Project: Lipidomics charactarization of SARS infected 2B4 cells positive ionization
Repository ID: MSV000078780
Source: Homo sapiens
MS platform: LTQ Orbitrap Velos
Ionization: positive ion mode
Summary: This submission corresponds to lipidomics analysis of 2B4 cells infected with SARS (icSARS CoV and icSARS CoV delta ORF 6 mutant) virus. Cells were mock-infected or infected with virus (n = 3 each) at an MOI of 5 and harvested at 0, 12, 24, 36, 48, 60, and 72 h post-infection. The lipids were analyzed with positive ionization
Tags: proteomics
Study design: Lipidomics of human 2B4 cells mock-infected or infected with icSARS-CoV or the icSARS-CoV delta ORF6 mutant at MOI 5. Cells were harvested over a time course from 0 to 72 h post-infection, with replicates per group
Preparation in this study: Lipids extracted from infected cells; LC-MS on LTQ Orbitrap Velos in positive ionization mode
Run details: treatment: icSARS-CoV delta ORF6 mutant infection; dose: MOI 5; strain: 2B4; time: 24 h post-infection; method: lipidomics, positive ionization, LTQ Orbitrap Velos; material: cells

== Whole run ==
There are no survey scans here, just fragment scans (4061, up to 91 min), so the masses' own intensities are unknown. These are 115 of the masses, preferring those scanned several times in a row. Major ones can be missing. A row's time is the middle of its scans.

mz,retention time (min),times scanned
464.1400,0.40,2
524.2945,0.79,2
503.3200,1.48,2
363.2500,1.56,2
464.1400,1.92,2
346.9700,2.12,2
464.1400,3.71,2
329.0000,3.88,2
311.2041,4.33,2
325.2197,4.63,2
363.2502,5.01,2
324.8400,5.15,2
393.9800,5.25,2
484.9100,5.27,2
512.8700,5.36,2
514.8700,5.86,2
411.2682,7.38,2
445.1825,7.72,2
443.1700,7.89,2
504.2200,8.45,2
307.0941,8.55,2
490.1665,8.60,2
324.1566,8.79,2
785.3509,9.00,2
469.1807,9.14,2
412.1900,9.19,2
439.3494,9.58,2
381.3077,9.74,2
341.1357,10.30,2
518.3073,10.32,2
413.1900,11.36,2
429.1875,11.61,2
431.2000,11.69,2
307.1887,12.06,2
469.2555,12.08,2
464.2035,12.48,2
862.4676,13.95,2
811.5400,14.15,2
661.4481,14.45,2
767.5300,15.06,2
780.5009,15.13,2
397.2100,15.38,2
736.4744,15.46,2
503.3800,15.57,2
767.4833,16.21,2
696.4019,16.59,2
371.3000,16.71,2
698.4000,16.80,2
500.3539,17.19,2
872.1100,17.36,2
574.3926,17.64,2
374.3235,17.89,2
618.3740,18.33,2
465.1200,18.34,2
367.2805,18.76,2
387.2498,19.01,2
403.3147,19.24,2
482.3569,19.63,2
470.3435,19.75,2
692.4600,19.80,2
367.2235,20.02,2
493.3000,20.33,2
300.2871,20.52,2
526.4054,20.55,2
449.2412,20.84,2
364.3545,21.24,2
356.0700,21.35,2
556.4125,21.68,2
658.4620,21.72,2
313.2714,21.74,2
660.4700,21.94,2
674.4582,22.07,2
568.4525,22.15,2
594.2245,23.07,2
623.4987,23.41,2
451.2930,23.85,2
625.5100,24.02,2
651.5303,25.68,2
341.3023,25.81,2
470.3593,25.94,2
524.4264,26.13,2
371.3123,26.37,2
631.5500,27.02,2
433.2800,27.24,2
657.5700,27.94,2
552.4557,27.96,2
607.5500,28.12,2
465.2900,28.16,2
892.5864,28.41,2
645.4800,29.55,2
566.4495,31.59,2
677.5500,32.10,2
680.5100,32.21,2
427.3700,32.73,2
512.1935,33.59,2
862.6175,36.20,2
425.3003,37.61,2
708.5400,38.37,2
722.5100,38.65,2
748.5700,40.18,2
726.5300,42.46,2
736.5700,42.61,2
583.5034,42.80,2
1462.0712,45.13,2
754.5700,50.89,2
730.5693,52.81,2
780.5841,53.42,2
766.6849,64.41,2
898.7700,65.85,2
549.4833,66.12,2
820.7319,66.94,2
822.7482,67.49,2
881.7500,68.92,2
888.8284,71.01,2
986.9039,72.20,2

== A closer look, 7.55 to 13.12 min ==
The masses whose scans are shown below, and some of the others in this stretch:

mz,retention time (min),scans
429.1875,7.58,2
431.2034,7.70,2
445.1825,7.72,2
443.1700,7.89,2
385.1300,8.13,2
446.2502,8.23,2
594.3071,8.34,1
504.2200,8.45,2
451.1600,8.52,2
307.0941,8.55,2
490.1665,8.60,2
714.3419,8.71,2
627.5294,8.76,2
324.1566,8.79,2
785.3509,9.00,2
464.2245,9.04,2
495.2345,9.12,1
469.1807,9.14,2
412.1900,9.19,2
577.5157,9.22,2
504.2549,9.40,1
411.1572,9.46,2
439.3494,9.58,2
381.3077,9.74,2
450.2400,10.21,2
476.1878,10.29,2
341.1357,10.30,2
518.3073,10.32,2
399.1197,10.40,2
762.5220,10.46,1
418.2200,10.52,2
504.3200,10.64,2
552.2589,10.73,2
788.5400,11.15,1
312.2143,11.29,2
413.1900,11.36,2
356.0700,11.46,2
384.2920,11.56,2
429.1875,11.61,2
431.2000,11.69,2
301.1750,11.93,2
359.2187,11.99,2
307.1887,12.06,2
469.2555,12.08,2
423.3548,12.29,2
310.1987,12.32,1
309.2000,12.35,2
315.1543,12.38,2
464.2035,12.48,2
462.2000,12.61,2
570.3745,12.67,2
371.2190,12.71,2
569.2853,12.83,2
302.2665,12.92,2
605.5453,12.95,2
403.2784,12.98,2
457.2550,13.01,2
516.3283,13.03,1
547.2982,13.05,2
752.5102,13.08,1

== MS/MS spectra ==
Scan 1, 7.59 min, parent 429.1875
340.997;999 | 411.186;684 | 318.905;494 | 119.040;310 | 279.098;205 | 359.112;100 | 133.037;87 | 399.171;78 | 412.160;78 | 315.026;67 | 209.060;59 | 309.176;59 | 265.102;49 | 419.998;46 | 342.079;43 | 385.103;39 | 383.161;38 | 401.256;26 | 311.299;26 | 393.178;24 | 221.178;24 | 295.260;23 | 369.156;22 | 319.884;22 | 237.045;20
Reads as metal adduct ion. A better scan would help confirm this. (p = 0.95)

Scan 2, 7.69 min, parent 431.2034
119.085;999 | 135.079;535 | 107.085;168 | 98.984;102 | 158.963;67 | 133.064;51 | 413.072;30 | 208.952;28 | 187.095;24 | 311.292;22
The ion is C24H31O7+. (p = 0.98).
Peak formulas, by exact mass: 135.079: C9H11O+; 133.064: C9H9O+; 119.085: C9H11+; 107.085: C8H11+

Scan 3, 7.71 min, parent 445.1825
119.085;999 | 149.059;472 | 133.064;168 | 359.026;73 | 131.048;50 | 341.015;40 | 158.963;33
C24H29O8+; most likely C24H28O8 as [M+H]+. No structure assigned. (p = 0.91).
Peak formulas, by exact mass: 149.059: C9H9O2+; 133.064: C9H9O+; 131.048: C9H7O+; 119.085: C9H11+

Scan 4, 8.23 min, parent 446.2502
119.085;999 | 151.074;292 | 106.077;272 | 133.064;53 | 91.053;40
Precursor ion composition C25H36NO6+; no structure assigned.
Peak formulas, by exact mass: 151.074: C9H11O2+; 133.064: C9H9O+; 119.085: C9H11+; 106.077: C8H10+•; 91.053: C7H7+

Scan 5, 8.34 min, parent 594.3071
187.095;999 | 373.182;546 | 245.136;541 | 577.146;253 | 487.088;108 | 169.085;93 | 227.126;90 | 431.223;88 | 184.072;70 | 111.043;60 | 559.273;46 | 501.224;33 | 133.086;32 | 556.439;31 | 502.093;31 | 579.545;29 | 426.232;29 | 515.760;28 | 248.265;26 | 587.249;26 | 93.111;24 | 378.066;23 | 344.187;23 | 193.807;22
C27H48NO13+; most likely C27H44O13 as [M+NH4]+. No structure assigned. (p = 0.98). Class: Carboxylic acids and derivatives.
Peak formulas, by exact mass: 559.273: C27H43O12+ loss of H2O + NH3; 431.223: C21H35O9+; 373.182: C18H29O8+; 245.136: C12H21O5+; 227.126: C12H19O4+; 187.095: C9H15O4+; 169.085: C9H13O3+; 111.043: C6H7O2+

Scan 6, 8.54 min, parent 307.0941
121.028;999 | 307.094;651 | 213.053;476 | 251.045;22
C19H15O4+; most likely C19H14O4 as [M+H]+. No structure assigned. (p = 0.92). Class: Benzene and substituted derivatives.
Ranked candidates for C19H14O4 [M+H]+: O=C(c1ccc(O)cc1)c1ccc(O)cc1-c1ccc(O)cc1: 0.16; [4-(4-hydroxyphenoxy)phenyl]-(4-hydroxyphenyl)methanone, O=C(c1ccc(O)cc1)c1ccc(Oc2ccc(O)cc2)cc1: 0.04; not listed: 0.80
Peak formulas, by exact mass: 307.094: C19H15O4+ precursor; 213.053: C13H9O3+ loss of C6H6O; 121.028: C7H5O2+

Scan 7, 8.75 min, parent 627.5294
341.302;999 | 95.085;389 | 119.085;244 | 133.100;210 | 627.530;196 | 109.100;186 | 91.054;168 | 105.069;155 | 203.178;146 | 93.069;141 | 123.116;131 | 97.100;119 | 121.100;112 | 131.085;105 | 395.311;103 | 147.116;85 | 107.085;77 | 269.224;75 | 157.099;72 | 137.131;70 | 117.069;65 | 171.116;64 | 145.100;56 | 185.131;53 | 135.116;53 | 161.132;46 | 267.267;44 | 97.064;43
C41H71O4+; most likely C41H72O5 as [M+H-H2O]+. No structure assigned. (p = 0.94). Class: Glycerolipids.
Peak formulas, by exact mass: 627.530: C41H71O4+ precursor; 341.302: C21H41O3+; 269.224: C20H29+; 267.267: C18H35O+; 203.178: C15H23+; 185.131: C14H17+; 171.116: C13H15+; 161.132: C12H17+; 157.099: C12H13+; 147.116: C11H15+; 145.100: C11H13+; 137.131: C10H17+; 135.116: C10H15+; 133.100: C10H13+; 131.085: C10H11+; 123.116: C9H15+; 121.100: C9H13+; 119.085: C9H11+; 117.069: C9H9+; 109.100: C8H13+; 107.085: C8H11+; 105.069: C8H9+; 97.100: C7H13+; 97.064: C6H9O+; 95.085: C7H11+; 93.069: C7H9+; 91.054: C7H7+

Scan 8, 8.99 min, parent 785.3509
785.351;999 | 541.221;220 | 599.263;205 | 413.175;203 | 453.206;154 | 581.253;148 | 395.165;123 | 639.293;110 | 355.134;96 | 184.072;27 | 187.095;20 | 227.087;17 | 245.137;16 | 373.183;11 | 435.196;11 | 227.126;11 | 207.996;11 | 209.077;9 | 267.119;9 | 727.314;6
C36H58NaO17+; most likely C36H58O17 as [M+Na]+. No structure assigned. (p = 0.93). Class: Carboxylic acids and derivatives.
Peak formulas, by exact mass: 785.351: C36H58NaO17+ precursor; 639.293: C30H48NaO13+; 599.263: C27H44NaO13+; 581.253: C27H42NaO12+; 541.221: C24H38NaO12+; 453.206: C21H34NaO9+; 435.196: C21H32NaO8+; 413.175: C18H30NaO9+; 395.165: C18H28NaO8+; 373.183: C18H29O8+; 355.134: C15H24NaO8+; 267.119: C12H20NaO5+; 245.137: C12H21O5+; 227.126: C12H19O4+; 227.087: C9H16NaO5+; 209.077: C9H14NaO4+; 187.095: C9H15O4+

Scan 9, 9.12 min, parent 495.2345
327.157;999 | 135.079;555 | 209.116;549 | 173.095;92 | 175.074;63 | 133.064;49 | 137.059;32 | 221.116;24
C29H35O7+; most likely C29H34O7 as [M+H]+. No structure assigned. (p = 0.95). Class: Benzene and substituted derivatives.
Ranked candidates for C29H34O7 [M+H]+: CC(=O)c1ccc(OCC(O)COc2ccc(C(C)(C)c3ccc(OCC(O)CO)cc3)cc2)cc1 (in silico): 0.21; not listed: 0.79
Peak formulas, by exact mass: 327.157: C20H23O4+; 209.116: C12H17O3+; 175.074: C11H11O2+; 173.095: C12H13O+; 135.079: C9H11O+; 133.064: C9H9O+

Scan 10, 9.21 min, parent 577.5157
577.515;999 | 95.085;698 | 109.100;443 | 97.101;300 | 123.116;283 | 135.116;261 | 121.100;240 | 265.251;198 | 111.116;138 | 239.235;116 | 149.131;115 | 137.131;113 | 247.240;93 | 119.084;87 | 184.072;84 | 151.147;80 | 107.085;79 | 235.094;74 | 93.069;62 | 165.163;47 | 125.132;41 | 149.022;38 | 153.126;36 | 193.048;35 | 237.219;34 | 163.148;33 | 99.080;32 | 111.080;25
The ion is C37H69O4+. (p = 1.00). Class: Glycerolipids.
Peak formulas, by exact mass: 577.515: C37H69O4+ precursor; 265.251: C18H33O+; 247.240: C18H31+; 239.235: C16H31O+; 237.219: C16H29O+; 165.163: C12H21+; 163.148: C12H19+; 153.126: C10H17O+; 151.147: C11H19+; 149.131: C11H17+; 137.131: C10H17+; 135.116: C10H15+; 125.132: C9H17+; 123.116: C9H15+; 121.100: C9H13+; 119.084: C9H11+; 111.116: C8H15+; 109.100: C8H13+; 107.085: C8H11+; 99.080: C6H11O+; 97.101: C7H13+; 95.085: C7H11+; 93.069: C7H9+

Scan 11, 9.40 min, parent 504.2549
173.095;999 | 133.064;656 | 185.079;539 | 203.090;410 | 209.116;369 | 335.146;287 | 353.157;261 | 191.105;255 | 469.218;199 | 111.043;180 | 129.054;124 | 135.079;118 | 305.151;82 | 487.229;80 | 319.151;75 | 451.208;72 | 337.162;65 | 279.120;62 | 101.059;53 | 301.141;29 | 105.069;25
C27H38NO8+; most likely C27H34O8 as [M+NH4]+. No structure assigned. (p = 0.98).
Ranked candidates for C27H34O8 [M+NH4]+: CC(C)(c1ccc(OCC(O)COC(=O)CCCCC(=O)O)cc1)c1ccc(OCC2CO2)cc1 (in silico): 0.18; not listed: 0.82
Peak formulas, by exact mass: 487.229: C27H35O8+ loss of NH3; 469.218: C27H33O7+ loss of H2O + NH3; 451.208: C27H31O6+ loss of 2 H2O + NH3; 353.157: C18H25O7+; 337.162: C18H25O6+; 335.146: C18H23O6+; 319.151: C18H23O5+; 279.120: C15H19O5+; 209.116: C12H17O3+; 203.090: C9H15O5+; 191.105: C12H15O2+; 185.079: C9H13O4+; 173.095: C12H13O+; 135.079: C9H11O+; 133.064: C9H9O+; 129.054: C6H9O3+; 111.043: C6H7O2+; 101.059: C5H9O2+

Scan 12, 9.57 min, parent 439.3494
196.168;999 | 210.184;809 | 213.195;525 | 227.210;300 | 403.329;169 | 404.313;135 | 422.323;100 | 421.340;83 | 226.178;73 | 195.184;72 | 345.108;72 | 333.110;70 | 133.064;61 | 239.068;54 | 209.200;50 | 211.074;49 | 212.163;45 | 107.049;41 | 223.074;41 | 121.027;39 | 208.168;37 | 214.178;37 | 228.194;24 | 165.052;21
The ion is C25H47N2O4+. (p = 0.94).
Peak formulas, by exact mass: 422.323: C25H44NO4+ loss of NH3; 421.340: C25H45N2O3+ loss of H2O; 404.313: C25H42NO3+ loss of H2O + NH3; 403.329: C25H43N2O2+ loss of 2 H2O; 227.210: C13H27N2O+; 226.178: C13H24NO2+; 213.195: C12H25N2O+; 212.163: C12H22NO2+; 210.184: C13H24NO+; 209.200: C13H25N2+; 196.168: C12H22NO+; 195.184: C12H23N2+; 133.064: C9H9O+; 107.049: C7H7O+

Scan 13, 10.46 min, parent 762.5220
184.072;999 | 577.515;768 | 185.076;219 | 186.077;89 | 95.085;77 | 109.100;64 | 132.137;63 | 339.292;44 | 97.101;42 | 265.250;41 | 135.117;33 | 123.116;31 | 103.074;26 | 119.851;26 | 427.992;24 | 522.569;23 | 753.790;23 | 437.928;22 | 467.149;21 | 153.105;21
phosphatidylserine; PS 34:1; C40H76NO10P; [M+H]+.
Peak formulas, by exact mass: 577.515: C37H69O4+; 265.250: C18H33O+; 132.137: C7H18NO+; 109.100: C8H13+; 97.101: C7H13+; 95.085: C7H11+

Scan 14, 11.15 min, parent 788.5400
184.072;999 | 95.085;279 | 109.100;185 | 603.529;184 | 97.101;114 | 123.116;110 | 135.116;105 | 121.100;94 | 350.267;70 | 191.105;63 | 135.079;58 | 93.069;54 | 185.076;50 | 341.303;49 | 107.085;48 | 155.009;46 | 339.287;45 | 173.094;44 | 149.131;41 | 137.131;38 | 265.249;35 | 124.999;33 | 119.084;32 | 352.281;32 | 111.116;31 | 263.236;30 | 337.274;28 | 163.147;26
C42H79NO10P+; most likely C42H78NO10P as [M+H]+. No structure assigned. (p = 0.93). Class: Glycerophospholipids.
Peak formulas, by exact mass: 603.529: C39H71O4+; 350.267: C21H36NO3+; 341.303: C21H41O3+; 339.287: C21H39O3+; 191.105: C12H15O2+; 184.072: C5H15NO4P+; 173.094: C12H13O+; 155.009: C3H8O5P+; 149.131: C11H17+; 135.116: C10H15+; 135.079: C9H11O+; 123.116: C9H15+; 121.100: C9H13+; 109.100: C8H13+; 107.085: C8H11+; 97.101: C7H13+; 95.085: C7H11+; 93.069: C7H9+

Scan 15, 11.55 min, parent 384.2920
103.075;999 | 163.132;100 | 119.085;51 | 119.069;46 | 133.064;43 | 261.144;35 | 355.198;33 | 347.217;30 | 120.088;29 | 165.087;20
C18H42NO7+; most likely C18H38O7 as [M+NH4]+. No structure assigned. (p = 0.98). Class: Organooxygen compounds.
Ranked candidates for C18H38O7 [M+NH4]+: CCCCOCCOCCOCOCOCCOCCOCCCC (in silico): 0.19; not listed: 0.81
Peak formulas, by exact mass: 163.132: C8H19O3+; 133.064: C9H9O+; 119.085: C9H11+; 119.069: C5H11O3+; 103.075: C5H11O2+

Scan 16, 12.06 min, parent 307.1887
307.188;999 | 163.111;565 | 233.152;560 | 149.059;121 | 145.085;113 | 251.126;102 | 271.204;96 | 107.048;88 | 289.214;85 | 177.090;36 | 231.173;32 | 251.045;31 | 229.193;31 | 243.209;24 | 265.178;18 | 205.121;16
The ion is C18H27O4+. (p = 0.94).
Peak formulas, by exact mass: 307.188: C18H27O4+ precursor; 251.126: C14H19O4+ loss of C4H8; 233.152: C15H21O2+ loss of C3H6O2; 231.173: C16H23O+ loss of C2H4O3; 229.193: C17H25+ loss of CH2O4; 177.090: C11H13O2+; 163.111: C11H15O+; 149.059: C9H9O2+; 145.085: C7H13O3+; 107.048: C7H7O+

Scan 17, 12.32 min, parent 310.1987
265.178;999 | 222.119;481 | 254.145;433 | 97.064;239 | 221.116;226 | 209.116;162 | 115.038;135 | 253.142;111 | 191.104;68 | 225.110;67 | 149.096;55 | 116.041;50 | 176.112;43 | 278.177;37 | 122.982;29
The ion is C17H28NO4+. (p = 1.00).
Peak formulas, by exact mass: 265.178: C16H25O3+ loss of CH3NO; 253.142: C14H21O4+ loss of C3H7N; 225.110: C12H17O4+ loss of C5H11N; 221.116: C13H17O3+ loss of C4H11NO; 209.116: C12H17O3+; 149.096: C10H13O+; 115.038: C5H7O3+; 97.064: C6H9O+

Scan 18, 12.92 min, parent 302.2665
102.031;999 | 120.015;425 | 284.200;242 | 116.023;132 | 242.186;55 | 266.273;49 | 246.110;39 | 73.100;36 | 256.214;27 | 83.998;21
The ion is C17H36NO3+. (p = 0.92)

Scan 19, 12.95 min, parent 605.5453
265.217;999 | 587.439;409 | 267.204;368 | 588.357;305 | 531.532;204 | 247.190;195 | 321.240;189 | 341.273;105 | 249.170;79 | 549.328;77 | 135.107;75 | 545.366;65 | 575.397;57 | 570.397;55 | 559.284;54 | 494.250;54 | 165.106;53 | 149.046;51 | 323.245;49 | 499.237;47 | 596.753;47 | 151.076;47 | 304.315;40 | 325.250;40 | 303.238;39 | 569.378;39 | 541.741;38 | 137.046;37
The ion is C39H73O4+. A better scan would help confirm this.

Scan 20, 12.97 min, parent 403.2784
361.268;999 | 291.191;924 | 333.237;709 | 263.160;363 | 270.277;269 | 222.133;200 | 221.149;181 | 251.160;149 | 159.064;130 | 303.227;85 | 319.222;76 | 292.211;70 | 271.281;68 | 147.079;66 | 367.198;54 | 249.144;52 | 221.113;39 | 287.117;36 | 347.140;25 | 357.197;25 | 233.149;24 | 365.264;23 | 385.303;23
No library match. No formula scored well. Mass differences fit C2H2O to 361.268. Fragments with one fitting formula: 159.064 C7H11O4+.

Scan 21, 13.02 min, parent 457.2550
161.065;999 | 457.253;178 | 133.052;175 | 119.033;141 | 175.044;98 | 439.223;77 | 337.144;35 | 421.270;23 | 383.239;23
Tentative composition C27H37O6+. A better scan would help confirm this. Some main peaks are unassigned, so the spectrum may be mixed.

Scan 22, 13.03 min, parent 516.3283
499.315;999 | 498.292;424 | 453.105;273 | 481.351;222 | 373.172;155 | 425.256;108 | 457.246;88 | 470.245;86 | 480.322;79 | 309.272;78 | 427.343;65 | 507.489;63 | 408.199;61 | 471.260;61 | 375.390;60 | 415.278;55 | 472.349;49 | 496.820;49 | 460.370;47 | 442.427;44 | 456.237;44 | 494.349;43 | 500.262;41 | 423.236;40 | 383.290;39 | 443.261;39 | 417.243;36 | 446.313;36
Tentative composition C30H46NO6+. A better scan would help confirm this. Some main peaks are unassigned, so the spectrum may be mixed.

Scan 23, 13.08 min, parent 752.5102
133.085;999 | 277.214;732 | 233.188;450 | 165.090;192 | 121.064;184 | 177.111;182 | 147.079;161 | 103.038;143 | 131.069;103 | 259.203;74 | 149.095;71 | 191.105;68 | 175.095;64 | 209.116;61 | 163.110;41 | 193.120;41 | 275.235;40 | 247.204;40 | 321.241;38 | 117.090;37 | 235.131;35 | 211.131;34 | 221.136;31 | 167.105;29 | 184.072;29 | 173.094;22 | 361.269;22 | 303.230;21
[M+NH4]+ of C38H70O13; a weak lead is CC(C)(C)CC(C)(C)c1ccc(OCCOCCOCCOCCOCCOCCOCCOCCOCCOCCOCCOCCO)cc1 or something close to it. (p = 0.51).
Ranked candidates for C38H70O13 [M+NH4]+: CC(C)(C)CC(C)(C)c1ccc(OCCOCCOCCOCCOCCOCCOCCOCCOCCOCCOCCOCCO)cc1: 0.42; CCCCCCCCc1ccc(OCCOCCOCCOCCOCCOCCOCCOCCOCCOCCOCCOCCO)cc1: 0.17; not listed: 0.41
Peak formulas, by exact mass: 277.214: C18H29O2+; 275.235: C19H31O+; 259.203: C18H27O+; 247.204: C17H27O+; 233.188: C16H25O+; 209.116: C12H17O3+; 193.120: C12H17O2+; 191.105: C12H15O2+; 177.111: C8H17O4+; 175.095: C8H15O4+; 165.090: C10H13O2+; 163.110: C11H15O+; 149.095: C10H13O+; 147.079: C10H11O+; 133.085: C6H13O3+; 131.069: C6H11O3+; 121.064: C8H9O+; 103.038: C4H7O3+

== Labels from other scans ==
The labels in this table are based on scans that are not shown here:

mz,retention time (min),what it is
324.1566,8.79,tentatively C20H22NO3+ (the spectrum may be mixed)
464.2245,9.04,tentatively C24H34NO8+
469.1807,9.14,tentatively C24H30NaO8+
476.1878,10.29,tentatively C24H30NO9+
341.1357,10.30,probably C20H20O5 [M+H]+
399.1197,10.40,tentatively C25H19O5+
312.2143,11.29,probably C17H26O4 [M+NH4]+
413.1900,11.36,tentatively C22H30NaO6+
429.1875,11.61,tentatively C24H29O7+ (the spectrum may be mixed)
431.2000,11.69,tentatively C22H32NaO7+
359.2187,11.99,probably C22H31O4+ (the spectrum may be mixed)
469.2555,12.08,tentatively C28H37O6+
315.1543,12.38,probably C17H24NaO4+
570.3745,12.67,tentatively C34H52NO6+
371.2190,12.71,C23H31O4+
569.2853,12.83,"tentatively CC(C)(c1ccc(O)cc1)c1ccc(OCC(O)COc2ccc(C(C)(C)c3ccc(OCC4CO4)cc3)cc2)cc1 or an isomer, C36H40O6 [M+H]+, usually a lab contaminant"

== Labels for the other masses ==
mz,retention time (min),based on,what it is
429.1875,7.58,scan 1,probably a metal adduct ion
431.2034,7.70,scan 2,C24H31O7+
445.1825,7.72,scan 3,probably C24H28O8 [M+H]+
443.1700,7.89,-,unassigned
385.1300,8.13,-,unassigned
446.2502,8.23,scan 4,C25H36NO6+
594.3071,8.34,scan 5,probably C27H44O13 [M+NH4]+
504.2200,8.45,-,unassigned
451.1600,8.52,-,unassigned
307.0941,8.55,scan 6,probably C19H14O4 [M+H]+
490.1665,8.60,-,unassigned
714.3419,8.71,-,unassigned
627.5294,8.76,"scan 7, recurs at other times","probably C41H72O5 [M+H-H2O]+ (perhaps background, or a peak's tail)"
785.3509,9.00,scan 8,probably C36H58O17 [M+Na]+
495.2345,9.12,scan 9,probably C29H34O7 [M+H]+
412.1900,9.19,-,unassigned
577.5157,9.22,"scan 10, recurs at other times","C37H69O4+ (perhaps background, or a peak's tail)"
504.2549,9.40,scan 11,probably C27H34O8 [M+NH4]+
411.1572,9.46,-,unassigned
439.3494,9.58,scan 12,C25H47N2O4+
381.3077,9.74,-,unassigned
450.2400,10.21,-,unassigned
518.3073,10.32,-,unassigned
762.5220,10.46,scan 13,"PS 34:1, C40H76NO10P [M+H]+"
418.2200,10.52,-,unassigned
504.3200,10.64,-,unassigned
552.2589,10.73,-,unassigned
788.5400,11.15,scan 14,probably C42H78NO10P [M+H]+
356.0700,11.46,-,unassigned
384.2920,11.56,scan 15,probably C18H38O7 [M+NH4]+
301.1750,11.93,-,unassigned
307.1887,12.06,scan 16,C18H27O4+
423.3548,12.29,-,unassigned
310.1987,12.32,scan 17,C17H28NO4+
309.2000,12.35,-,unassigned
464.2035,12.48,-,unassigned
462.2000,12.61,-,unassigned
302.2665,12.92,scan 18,C17H36NO3+
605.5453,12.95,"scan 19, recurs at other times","probably C39H73O4+ (perhaps background, or a peak's tail)"
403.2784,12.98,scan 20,unassigned
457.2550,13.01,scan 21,tentatively C27H37O6+ (the spectrum may be mixed)
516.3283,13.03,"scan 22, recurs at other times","tentatively C30H46NO6+ (the spectrum may be mixed) (perhaps background, or a peak's tail)"
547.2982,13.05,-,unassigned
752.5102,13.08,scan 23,"tentatively CC(C)(C)CC(C)(C)c1ccc(OCCOCCOCCOCCOCCOCCOCCOCCOCCOCCOCCOCCO)cc1 or an isomer, C38H70O13 [M+NH4]+, usually a lab contaminant"